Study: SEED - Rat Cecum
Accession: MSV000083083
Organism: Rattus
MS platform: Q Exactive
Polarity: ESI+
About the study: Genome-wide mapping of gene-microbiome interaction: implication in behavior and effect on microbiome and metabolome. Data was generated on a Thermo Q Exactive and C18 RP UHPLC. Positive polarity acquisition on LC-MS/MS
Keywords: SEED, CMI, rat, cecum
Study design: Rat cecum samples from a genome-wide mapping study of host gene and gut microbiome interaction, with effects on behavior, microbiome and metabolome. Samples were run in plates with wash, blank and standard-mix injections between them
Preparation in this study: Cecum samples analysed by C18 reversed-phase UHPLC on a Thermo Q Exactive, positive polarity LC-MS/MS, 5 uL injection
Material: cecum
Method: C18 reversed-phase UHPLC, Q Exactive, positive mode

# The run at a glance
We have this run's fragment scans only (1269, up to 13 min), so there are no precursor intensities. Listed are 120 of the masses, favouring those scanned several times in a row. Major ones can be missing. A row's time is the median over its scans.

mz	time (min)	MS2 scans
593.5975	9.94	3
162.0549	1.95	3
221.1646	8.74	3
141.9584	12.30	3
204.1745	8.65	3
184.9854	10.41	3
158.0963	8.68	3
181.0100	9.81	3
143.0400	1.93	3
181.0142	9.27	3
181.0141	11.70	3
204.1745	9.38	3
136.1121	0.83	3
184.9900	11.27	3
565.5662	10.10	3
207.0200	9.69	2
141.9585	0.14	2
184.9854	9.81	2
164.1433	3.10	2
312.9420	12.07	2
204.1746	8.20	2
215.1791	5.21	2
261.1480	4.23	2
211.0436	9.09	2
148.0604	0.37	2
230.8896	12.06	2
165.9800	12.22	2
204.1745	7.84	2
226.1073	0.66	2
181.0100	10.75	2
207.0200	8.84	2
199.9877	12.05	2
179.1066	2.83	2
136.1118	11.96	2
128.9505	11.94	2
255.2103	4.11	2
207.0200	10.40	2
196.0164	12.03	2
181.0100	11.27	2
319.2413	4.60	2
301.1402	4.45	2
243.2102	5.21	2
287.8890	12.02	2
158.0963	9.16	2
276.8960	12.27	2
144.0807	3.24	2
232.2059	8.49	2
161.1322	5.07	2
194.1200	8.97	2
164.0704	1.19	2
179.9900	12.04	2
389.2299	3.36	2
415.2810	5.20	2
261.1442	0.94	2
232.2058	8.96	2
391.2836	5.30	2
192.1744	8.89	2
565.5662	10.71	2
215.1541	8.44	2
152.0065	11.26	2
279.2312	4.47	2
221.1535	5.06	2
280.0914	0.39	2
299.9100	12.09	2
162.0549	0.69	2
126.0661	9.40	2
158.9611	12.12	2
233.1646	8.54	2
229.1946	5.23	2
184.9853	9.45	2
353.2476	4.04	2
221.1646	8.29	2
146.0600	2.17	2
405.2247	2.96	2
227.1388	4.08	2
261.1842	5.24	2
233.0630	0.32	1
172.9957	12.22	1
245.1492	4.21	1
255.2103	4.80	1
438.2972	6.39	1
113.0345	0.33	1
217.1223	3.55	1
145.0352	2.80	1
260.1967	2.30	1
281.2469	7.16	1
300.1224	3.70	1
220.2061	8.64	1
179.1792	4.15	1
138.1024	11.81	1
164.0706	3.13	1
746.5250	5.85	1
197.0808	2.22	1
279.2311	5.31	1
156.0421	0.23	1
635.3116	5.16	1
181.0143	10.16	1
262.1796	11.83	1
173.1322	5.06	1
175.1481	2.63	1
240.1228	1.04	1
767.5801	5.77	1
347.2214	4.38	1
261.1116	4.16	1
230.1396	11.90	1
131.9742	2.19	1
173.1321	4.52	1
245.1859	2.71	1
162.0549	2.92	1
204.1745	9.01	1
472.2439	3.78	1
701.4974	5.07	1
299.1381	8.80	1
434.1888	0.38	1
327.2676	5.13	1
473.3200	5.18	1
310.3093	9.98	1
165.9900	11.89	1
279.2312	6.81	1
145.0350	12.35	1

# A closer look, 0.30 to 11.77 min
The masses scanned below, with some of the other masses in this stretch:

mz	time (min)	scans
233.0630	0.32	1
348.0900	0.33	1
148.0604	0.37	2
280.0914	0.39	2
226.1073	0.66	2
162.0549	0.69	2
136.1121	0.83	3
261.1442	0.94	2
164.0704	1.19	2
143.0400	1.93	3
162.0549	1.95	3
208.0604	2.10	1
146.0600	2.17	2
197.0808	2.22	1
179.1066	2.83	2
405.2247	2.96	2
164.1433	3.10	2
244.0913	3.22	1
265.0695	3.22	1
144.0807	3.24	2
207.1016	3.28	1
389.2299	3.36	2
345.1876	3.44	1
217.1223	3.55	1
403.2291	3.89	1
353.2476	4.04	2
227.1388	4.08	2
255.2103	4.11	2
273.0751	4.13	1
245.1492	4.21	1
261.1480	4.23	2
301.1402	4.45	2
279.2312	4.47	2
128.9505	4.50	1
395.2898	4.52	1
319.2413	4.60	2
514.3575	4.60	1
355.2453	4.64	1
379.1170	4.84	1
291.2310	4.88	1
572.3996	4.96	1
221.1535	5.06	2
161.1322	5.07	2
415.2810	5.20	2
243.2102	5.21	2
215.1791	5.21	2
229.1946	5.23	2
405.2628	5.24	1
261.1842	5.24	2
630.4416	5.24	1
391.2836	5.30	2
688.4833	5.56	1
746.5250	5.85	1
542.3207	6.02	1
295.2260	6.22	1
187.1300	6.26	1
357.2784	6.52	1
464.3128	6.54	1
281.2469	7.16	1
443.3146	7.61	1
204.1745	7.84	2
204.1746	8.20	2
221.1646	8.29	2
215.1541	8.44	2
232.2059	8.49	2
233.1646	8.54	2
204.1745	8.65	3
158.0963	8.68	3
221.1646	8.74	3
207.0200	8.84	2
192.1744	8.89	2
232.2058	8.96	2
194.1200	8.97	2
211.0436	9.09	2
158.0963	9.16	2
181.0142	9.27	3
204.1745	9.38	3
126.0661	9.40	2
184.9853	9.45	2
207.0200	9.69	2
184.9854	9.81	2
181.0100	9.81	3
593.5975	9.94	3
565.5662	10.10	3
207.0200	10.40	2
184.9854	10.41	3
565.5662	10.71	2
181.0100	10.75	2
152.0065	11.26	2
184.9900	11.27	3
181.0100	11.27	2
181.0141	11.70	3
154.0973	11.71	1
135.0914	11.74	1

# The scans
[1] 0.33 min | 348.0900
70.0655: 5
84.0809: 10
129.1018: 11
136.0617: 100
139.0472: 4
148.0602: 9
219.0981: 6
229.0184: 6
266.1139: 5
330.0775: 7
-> By mass alone: 136.0617 C5H6N5+, 129.1018 C6H13N2O+, 84.0809 C5H10N+, 70.0655 C4H8N+. Possible markers: 136.0617 (protonated adenine).

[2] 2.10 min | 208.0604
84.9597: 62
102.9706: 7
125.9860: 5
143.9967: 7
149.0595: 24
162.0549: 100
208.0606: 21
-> Reads as calcium adduct ion (CaC4H14N3O4+). Confidence 0.60.

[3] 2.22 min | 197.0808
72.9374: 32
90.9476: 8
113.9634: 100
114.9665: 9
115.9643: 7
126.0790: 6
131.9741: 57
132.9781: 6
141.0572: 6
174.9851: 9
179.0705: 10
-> Reads as inorganic or metal-containing ion. This scan alone may not settle the call. Confidence 0.78.

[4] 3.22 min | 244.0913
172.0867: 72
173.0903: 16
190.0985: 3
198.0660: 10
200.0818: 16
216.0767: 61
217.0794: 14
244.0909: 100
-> Tentatively lumichrome, Cc1cc2nc3[nH]c(=O)[nH]c(=O)c3nc2cc1C (C12H10N4O2, [M+H]+). Confidence 0.52. Likely class: Pteridines and derivatives. The selected precursor is its M+1 isotope peak.

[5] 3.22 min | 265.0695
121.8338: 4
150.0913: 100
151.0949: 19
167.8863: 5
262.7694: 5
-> Best ion formula, uncertain: C12H10N4NaO2+. This ion alone may not settle the call.

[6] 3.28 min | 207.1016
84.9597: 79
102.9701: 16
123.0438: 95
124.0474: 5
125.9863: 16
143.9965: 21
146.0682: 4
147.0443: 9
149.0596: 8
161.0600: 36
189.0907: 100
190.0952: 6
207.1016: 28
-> Likely formula C12H14O3 ([M+H]+, ion C12H15O3+). Confidence 0.81.
Chance of each structure for C12H14O3 [M+H]+: CC12CCC(Cc3cc(O)c(O)cc31)O2: 0.07; spiro[3,4-dihydrochromene-2,2'-oxolane]-6-ol, Oc1ccc2c(c1)CCC1(CCCO1)O2: 0.05; Bruguierol C, CC12CCC(Cc3cc(O)cc(O)c31)O2: 0.04; something else: 0.84
Fragment ions: 207.1016 = C12H15O3+ (precursor); 189.0907 = C12H13O2+; 161.0600 = C10H9O2+; 149.0596 = C9H9O2+; 147.0443 = C9H7O2+; 123.0438 = C7H7O2+

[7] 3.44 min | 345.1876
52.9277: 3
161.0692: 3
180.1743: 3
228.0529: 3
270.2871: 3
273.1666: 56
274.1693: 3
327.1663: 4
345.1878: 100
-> Likely formula C15H30O7 ([M+Na]+, ion C15H30NaO7+). This scan alone may not settle the call. Confidence 0.91.
Chance of each structure for C15H30O7 [M+Na]+: CCCCOCCOCCOCCOCCOCCC(=O)O: 0.24; CC(O)COC(C)COC(C)COC(C)COCCC(=O)O: 0.06; CC(O)COC(C)COC(C)COC(C)COC(C)C(=O)O (in silico): 0.05; something else: 0.65
Fragment ions: 345.1878 = C15H30NaO7+ (precursor); 273.1666 = C12H26NaO5+

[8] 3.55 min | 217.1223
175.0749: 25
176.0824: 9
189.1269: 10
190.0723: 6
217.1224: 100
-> Ion formula C14H17O2+; adduct and structure open. Confidence 0.99.
Chance of each structure for C14H18O3 [M+H-H2O]+: 2'3'-dihydrosorbicillin, CC=CCCC(=O)c1cc(C)c(O)c(C)c1O: 0.22; something else: 0.78
Fragment ions: 217.1224 = C14H17O2+ (precursor); 189.1269 = C13H17O+; 176.0824 = C11H12O2+•; 175.0749 = C11H11O2+

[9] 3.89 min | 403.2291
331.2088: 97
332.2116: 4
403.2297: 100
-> Best ion formula, uncertain: C18H36NaO8+. Confidence 0.64.
Fragment ions: 403.2297 = C18H36NaO8+ (precursor); 331.2088 = C15H32NaO6+

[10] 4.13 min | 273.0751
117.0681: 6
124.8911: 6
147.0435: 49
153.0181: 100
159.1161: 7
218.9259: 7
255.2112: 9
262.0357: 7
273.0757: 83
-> Tentatively naringenin, O=C1CC(c2ccc(O)cc2)Oc2cc(O)cc(O)c21 or a related isomer (C15H12O5, [M+H]+). Confidence 0.66.
Fragment ions: 273.0757 = C15H13O5+ (precursor); 153.0181 = C7H5O4+; 147.0435 = C9H7O2+

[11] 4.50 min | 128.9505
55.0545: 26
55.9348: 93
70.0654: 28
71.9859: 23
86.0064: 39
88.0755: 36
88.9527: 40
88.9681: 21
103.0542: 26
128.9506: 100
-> Reads as inorganic or metal-containing ion. Confidence 0.80.

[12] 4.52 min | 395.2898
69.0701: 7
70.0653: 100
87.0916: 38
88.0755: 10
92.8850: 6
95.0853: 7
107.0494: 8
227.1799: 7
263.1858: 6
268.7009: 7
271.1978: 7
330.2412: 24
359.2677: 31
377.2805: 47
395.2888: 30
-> Likely formula C22H38N2O4 ([M+H]+, ion C22H39N2O4+). Confidence 0.80.
Fragment ions: 395.2888 = C22H39N2O4+ (precursor); 377.2805 = C22H37N2O3+; 359.2677 = C22H35N2O2+; 330.2412 = C21H32NO2+; 107.0494 = C7H7O+; 95.0853 = C7H11+; 88.0755 = C4H10NO+; 87.0916 = C4H11N2+; 70.0653 = C4H8N+; 69.0701 = C5H9+

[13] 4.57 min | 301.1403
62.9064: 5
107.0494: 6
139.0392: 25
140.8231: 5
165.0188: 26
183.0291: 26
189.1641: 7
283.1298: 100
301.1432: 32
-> Best ion formula, uncertain: C16H22NaO4+. Confidence 0.85.
Fragment ions: 301.1432 = C16H22NaO4+ (precursor); 283.1298 = C16H20NaO3+; 189.1641 = C14H21+; 165.0188 = C8H5O4+; 139.0392 = C7H7O3+; 107.0494 = C7H7O+

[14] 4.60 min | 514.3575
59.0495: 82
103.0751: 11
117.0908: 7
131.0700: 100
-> Likely formula C24H48O10 ([M+NH4]+, ion C24H52NO10+). Confidence 0.98.
Chance of each structure for C24H48O10 [M+NH4]+: CC(O)COC(C)COC(C)COC(C)COC(C)COC(C)COC(C)COC(C)C(=O)O (in silico): 0.16; CC(O)COC(C)COC(C)COC(C)C(=O)OC(C)COC(C)COC(C)COC(C)CO: 0.08; CC(O)COC(C)COC(C)COC(C)COC(C)COC(C)COC(C)COCCC(=O)O: 0.04; something else: 0.72
Fragment ions: 131.0700 = C6H11O3+; 117.0908 = C6H13O2+; 103.0751 = C5H11O2+; 59.0495 = C3H7O+

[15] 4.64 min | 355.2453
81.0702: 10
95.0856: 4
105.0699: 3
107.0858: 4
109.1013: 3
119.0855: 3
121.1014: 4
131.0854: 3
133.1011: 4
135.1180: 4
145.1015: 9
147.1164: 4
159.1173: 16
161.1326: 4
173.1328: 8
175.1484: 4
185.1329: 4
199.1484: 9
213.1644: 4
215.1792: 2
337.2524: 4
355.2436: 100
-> By mass alone: 173.1328 C13H17+, 161.1326 C12H17+, 147.1164 C11H15+, 145.1015 C11H13+, 133.1011 C10H13+, 131.0854 C10H11+, 121.1014 C9H13+, 119.0855 C9H11+, 109.1013 C8H13+, 107.0858 C8H11+, 105.0699 C8H9+, 95.0856 C7H11+, 81.0702 C6H9+.

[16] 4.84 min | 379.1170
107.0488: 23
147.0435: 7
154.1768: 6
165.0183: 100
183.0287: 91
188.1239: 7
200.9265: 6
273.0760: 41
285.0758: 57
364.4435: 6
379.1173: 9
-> Ion formula C22H19O6+; adduct and structure open. Confidence 1.00. Likely class: Diarylheptanoids.
Fragment ions: 379.1173 = C22H19O6+ (precursor); 285.0758 = C16H13O5+; 273.0760 = C15H13O5+; 183.0287 = C8H7O5+; 165.0183 = C8H5O4+; 147.0435 = C9H7O2+; 107.0488 = C7H7O+

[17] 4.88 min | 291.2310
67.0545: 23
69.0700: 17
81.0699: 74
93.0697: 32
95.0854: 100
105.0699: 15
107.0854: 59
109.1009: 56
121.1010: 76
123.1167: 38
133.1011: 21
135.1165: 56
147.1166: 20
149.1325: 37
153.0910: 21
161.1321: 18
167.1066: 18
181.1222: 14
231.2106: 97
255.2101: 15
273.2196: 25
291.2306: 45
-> Ion formula C19H31O2+; adduct and structure open. Confidence 0.99.
Chance of each structure: CC12CCC3C(CCC4CCCCC43C)C1CC(=O)OC2 as [M+H]+: 0.24; CC1(O)CCC2C(CCC3CCCCC32C)C1CCC(=O)O as [M+H-H2O]+: 0.03; something else: 0.73
Fragment ions: 291.2306 = C19H31O2+ (precursor); 255.2101 = C19H27+; 231.2106 = C17H27+; 181.1222 = C11H17O2+; 167.1066 = C10H15O2+; 161.1321 = C12H17+; 153.0910 = C9H13O2+; 149.1325 = C11H17+; 147.1166 = C11H15+; 135.1165 = C10H15+; 133.1011 = C10H13+; 123.1167 = C9H15+; 121.1010 = C9H13+; 109.1009 = C8H13+; 107.0854 = C8H11+; 105.0699 = C8H9+; 95.0854 = C7H11+; 93.0697 = C7H9+; 81.0699 = C6H9+; 69.0700 = C5H9+; 67.0545 = C5H7+

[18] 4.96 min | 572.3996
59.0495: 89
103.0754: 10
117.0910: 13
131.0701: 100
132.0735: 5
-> Likely formula C27H54O11 ([M+NH4]+, ion C27H58NO11+). Confidence 0.99.
Chance of each structure for C27H54O11 [M+NH4]+: CC(O)COC(C)COC(C)COC(C)COC(C)COC(C)COC(C)COC(C)COC(C)C(=O)O (in silico): 0.10; CC(O)COC(C)COC(C)COC(C)C(=O)OC(C)COC(C)COC(C)COC(C)COC(C)CO: 0.08; CC(O)COC(C)COC(C)COC(C)COC(C)COC(C)COC(C)COC(C)COCCC(=O)O: 0.07; something else: 0.75
Fragment ions: 131.0701 = C6H11O3+; 117.0910 = C6H13O2+; 103.0754 = C5H11O2+; 59.0495 = C3H7O+

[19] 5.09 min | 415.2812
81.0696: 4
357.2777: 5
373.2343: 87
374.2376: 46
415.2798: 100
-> Likely formula C24H40O4 ([M+Na]+, ion C24H40NaO4+). Confidence 0.90.
Fragment ions: 415.2798 = C24H40NaO4+ (precursor); 373.2343 = C21H34NaO4+; 357.2777 = C24H37O2+; 81.0696 = C6H9+

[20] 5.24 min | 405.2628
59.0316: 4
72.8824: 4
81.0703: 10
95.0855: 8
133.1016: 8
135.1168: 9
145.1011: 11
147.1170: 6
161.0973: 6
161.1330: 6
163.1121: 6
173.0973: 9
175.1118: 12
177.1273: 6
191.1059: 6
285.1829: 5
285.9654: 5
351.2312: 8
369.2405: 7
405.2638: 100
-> Likely formula C24H36O5 ([M+H]+, ion C24H37O5+). Confidence 0.91. Likely class: Steroids and steroid derivatives.
Fragment ions: 405.2638 = C24H37O5+ (precursor); 369.2405 = C24H33O3+; 351.2312 = C24H31O2+; 191.1059 = C12H15O2+; 177.1273 = C12H17O+; 175.1118 = C12H15O+; 163.1121 = C11H15O+; 161.1330 = C12H17+; 147.1170 = C11H15+; 145.1011 = C11H13+; 135.1168 = C10H15+; 133.1016 = C10H13+; 95.0855 = C7H11+; 81.0703 = C6H9+

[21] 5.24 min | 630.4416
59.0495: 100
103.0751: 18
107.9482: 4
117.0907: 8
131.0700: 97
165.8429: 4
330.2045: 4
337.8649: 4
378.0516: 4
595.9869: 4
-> Likely formula C30H60O12 ([M+NH4]+, ion C30H64NO12+). Confidence 0.94.
Chance of each structure for C30H60O12 [M+NH4]+: CC(O)COC(C)COC(C)COC(C)COC(C)COC(C)COC(C)COC(C)COC(C)COC(C)C(=O)O (in silico): 0.11; CC(O)COC(C)COC(C)COC(C)COC(C)COC(C)COC(C)COC(C)COC(C)COCCC(=O)O: 0.04; something else: 0.85
Fragment ions: 131.0700 = C6H11O3+; 117.0907 = C6H13O2+; 103.0751 = C5H11O2+; 59.0495 = C3H7O+

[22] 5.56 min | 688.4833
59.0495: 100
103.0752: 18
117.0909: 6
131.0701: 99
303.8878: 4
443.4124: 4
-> Likely formula C33H66O13 ([M+NH4]+, ion C33H70NO13+). Confidence 0.96. Likely class: Organooxygen compounds.
Chance of each structure for C33H66O13 [M+NH4]+: CC(O)COC(C)COC(C)COC(C)COC(C)COC(C)COC(C)COC(C)COC(C)COC(C)COC(C)C(=O)O (in silico): 0.10; CC(O)COC(C)COC(C)COC(C)COC(C)COC(C)COC(C)COC(C)COC(C)COC(C)COCCC(=O)O: 0.08; something else: 0.82
Fragment ions: 131.0701 = C6H11O3+; 117.0909 = C6H13O2+; 103.0752 = C5H11O2+; 59.0495 = C3H7O+

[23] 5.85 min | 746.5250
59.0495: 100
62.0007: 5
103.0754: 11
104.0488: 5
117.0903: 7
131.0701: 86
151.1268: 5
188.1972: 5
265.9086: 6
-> Likely formula C36H72O14 ([M+NH4]+, ion C36H76NO14+). Confidence 0.93. Likely class: Organooxygen compounds.
Chance of each structure for C36H72O14 [M+NH4]+: CC(O)COC(C)COC(C)COC(C)COC(C)COC(C)COC(C)COC(C)COC(C)COC(C)COC(C)COCCC(=O)O: 0.16; something else: 0.84
Fragment ions: 131.0701 = C6H11O3+; 117.0903 = C6H13O2+; 103.0754 = C5H11O2+; 59.0495 = C3H7O+

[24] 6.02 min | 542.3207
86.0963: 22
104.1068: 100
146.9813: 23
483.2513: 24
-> Likely formula C26H50NO7P ([M+Na]+, ion C26H50NNaO7P+). Confidence 0.99. Likely class: Glycerophospholipids.
Fragment ions: 146.9813 = C2H5NaO4P+; 104.1068 = C5H14NO+; 86.0963 = C5H12N+

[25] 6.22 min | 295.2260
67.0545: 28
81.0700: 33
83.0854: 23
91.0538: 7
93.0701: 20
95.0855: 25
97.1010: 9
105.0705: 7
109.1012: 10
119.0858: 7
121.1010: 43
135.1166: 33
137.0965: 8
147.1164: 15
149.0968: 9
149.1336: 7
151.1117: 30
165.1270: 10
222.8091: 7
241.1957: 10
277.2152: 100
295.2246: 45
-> Ion formula C18H31O3+; adduct and structure open. Confidence 1.00.
Fragment ions: 295.2246 = C18H31O3+ (precursor); 277.2152 = C18H29O2+; 241.1957 = C18H25+; 165.1270 = C11H17O+; 151.1117 = C10H15O+; 149.0968 = C10H13O+; 147.1164 = C11H15+; 137.0965 = C9H13O+; 135.1166 = C10H15+; 121.1010 = C9H13+; 119.0858 = C9H11+; 109.1012 = C8H13+; 105.0705 = C8H9+; 97.1010 = C7H13+; 95.0855 = C7H11+; 93.0701 = C7H9+; 91.0538 = C7H7+; 83.0854 = C6H11+; 81.0700 = C6H9+; 67.0545 = C5H7+

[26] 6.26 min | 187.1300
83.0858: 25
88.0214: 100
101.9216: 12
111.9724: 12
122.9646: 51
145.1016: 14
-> Unknown.

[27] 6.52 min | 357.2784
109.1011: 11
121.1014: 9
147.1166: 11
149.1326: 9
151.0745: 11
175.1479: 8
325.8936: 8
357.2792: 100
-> Ion formula C24H37O2+; adduct and structure open. Confidence 0.94.
Chance of each structure for C24H36O2 [M+H]+: CC(=CC=CC(C)=CC(=O)O)C=C1CCCC(C(C)C)=C1CCC(C)C: 0.16; CC(=O)OC1CCC2(C)C(CCC3C2CCC24C=CCCC2CCC34)C1: 0.07; CCCC1=C(CCC(C)C)C(=CC(C)=CC=CC(C)=CC(=O)O)CCC1: 0.04; something else: 0.73
Fragment ions: 357.2792 = C24H37O2+ (precursor); 175.1479 = C13H19+; 151.0745 = C9H11O2+; 149.1326 = C11H17+; 147.1166 = C11H15+; 121.1014 = C9H13+; 109.1011 = C8H13+

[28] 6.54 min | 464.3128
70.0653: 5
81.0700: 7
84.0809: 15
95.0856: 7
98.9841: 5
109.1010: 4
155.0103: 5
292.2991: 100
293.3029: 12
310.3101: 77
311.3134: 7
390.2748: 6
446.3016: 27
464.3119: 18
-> Likely formula C23H46NO6P ([M+H]+, ion C23H47NO6P+). Confidence 0.97. Likely class: Glycerophospholipids.
Chance of each structure for C23H46NO6P [M+H]+: CCCCCC=CCC=CCCCCCCCCNCCOP(=O)(O)OCC(O)CO (in silico): 0.13; something else: 0.87
Fragment ions: 464.3119 = C23H47NO6P+ (precursor); 446.3016 = C23H45NO5P+; 390.2748 = C20H41NO4P+; 310.3101 = C20H40NO+; 292.2991 = C20H38N+; 155.0103 = C3H8O5P+; 109.1010 = C8H13+; 98.9841 = H4O4P+; 95.0856 = C7H11+; 84.0809 = C5H10N+; 81.0700 = C6H9+; 70.0653 = C4H8N+

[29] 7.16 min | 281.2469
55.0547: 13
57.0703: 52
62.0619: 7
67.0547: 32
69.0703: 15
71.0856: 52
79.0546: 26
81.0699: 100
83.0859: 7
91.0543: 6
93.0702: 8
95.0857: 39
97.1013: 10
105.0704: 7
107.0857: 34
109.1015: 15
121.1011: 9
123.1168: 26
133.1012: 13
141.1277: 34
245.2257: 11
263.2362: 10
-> Ion formula C18H33O2+; adduct and structure open. Confidence 1.00. Likely class: Fatty Acyls.
Fragment ions: 263.2362 = C18H31O+; 245.2257 = C18H29+; 141.1277 = C9H17O+; 133.1012 = C10H13+; 123.1168 = C9H15+; 121.1011 = C9H13+; 109.1015 = C8H13+; 107.0857 = C8H11+; 105.0704 = C8H9+; 97.1013 = C7H13+; 95.0857 = C7H11+; 93.0702 = C7H9+; 91.0543 = C7H7+; 83.0859 = C6H11+; 81.0699 = C6H9+; 79.0546 = C6H7+; 71.0856 = C5H11+; 69.0703 = C5H9+; 67.0547 = C5H7+; 57.0703 = C4H9+; 55.0547 = C4H7+

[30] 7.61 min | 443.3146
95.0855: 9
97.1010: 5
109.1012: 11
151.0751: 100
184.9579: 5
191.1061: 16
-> Ion formula C28H43O4+; adduct and structure open. Confidence 1.00.
Chance of each structure for C28H42O4 [M+H]+: CC(=CCCC1(C)CCc2c(C)c(O)cc(C)c2O1)CCC=C(C)CCCC(C)C(=O)O: 0.14; COc1cc(C)c2c(c1)CCC(C)(CCC=C(C)CCC=C(C)CCCC(C)C(=O)O)O2: 0.13; CC(=CCCC1(C)CCc2cc(O)c(C)c(C)c2O1)CCC=C(C)CCCC(C)C(=O)O (in silico): 0.06; something else: 0.67
Fragment ions: 191.1061 = C12H15O2+; 151.0751 = C9H11O2+; 109.1012 = C8H13+; 97.1010 = C7H13+; 95.0855 = C7H11+

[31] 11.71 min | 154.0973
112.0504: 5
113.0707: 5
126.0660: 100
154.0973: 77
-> Ion formula C7H12N3O+; adduct and structure open. Confidence 1.00.
Fragment ions: 154.0973 = C7H12N3O+ (precursor); 126.0660 = C5H8N3O+; 113.0707 = C5H9N2O+; 112.0504 = C4H6N3O+

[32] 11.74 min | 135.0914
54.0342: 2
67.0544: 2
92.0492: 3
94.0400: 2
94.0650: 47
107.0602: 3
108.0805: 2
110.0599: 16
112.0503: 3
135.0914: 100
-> Ion formula C8H11N2+; adduct and structure open. Confidence 0.99.
Fragment ions: 135.0914 = C8H11N2+ (precursor); 108.0805 = C7H10N+; 107.0602 = C6H7N2+; 94.0650 = C6H8N+; 92.0492 = C6H6N+; 67.0544 = C5H7+; 54.0342 = C3H4N+

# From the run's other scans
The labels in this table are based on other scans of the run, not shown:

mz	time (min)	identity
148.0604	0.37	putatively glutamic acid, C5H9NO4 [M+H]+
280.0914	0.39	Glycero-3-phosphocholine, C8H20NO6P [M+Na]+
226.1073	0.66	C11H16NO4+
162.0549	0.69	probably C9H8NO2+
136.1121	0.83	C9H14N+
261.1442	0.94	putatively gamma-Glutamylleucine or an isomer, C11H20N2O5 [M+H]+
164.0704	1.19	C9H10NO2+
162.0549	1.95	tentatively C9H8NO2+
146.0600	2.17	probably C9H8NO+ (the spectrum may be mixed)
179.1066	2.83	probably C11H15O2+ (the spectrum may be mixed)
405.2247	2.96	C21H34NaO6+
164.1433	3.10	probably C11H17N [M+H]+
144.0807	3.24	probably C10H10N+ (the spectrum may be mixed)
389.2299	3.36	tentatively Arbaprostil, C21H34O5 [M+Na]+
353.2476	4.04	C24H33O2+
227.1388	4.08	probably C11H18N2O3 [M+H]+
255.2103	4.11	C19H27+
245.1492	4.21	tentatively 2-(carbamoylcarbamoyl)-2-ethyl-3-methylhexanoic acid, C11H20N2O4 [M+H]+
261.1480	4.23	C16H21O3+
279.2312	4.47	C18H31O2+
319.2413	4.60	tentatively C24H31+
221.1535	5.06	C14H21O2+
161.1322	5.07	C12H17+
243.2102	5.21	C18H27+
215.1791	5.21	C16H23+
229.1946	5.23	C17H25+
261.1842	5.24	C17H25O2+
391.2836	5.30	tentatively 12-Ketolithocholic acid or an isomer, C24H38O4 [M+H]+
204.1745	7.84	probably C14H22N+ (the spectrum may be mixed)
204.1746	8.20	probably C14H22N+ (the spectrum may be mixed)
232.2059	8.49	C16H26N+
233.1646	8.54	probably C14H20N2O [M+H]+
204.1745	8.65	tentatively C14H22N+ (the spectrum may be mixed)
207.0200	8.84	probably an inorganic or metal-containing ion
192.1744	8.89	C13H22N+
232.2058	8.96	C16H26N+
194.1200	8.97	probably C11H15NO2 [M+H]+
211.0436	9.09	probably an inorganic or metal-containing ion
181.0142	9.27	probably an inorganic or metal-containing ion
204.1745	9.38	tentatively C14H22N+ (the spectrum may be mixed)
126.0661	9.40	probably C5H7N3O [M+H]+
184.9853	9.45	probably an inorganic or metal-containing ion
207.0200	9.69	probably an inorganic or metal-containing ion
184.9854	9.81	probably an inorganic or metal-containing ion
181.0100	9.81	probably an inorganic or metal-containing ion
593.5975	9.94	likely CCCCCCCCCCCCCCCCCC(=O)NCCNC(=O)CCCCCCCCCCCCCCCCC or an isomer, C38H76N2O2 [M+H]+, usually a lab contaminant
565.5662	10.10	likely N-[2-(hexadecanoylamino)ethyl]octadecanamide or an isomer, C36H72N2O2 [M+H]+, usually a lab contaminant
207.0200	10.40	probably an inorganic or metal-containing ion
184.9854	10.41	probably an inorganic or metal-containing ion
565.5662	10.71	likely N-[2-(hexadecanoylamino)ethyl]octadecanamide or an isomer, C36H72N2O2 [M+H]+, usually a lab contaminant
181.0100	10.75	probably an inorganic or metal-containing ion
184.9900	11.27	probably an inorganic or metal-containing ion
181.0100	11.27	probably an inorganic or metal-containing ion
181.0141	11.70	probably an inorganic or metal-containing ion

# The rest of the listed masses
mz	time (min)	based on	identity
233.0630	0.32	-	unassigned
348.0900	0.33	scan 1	unassigned
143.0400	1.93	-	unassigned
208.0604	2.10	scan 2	probably a calcium adduct ion
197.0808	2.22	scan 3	probably an inorganic or metal-containing ion
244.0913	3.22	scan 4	perhaps an isotope peak of C12H11N4O2+
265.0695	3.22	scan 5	tentatively C12H10N4NaO2+
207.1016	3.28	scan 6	probably C12H14O3 [M+H]+
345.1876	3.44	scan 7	probably C15H30O7 [M+Na]+
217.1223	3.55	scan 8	C14H17O2+
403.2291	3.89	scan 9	tentatively C18H36NaO8+
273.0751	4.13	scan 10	tentatively naringenin or an isomer, C15H12O5 [M+H]+
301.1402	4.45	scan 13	tentatively C16H22NaO4+
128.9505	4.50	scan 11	probably an inorganic or metal-containing ion
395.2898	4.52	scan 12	probably C22H38N2O4 [M+H]+
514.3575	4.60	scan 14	probably C24H48O10 [M+NH4]+
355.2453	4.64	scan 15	unassigned
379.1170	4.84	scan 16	C22H19O6+
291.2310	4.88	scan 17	C19H31O2+
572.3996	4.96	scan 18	probably C27H54O11 [M+NH4]+
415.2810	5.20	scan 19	probably C24H40O4 [M+Na]+
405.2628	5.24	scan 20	probably C24H36O5 [M+H]+
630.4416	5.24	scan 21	probably C30H60O12 [M+NH4]+
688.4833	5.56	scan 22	probably C33H66O13 [M+NH4]+
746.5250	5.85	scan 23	probably C36H72O14 [M+NH4]+
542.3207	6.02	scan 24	probably C26H50NO7P [M+Na]+
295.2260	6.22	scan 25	C18H31O3+
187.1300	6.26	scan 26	unassigned
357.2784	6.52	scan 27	C24H37O2+
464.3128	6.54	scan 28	probably C23H46NO6P [M+H]+
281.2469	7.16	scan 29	C18H33O2+
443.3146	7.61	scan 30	C28H43O4+
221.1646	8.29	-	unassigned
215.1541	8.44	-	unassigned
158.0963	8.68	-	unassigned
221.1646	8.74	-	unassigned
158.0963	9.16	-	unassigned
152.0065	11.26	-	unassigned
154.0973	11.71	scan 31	C7H12N3O+
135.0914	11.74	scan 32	C8H11N2+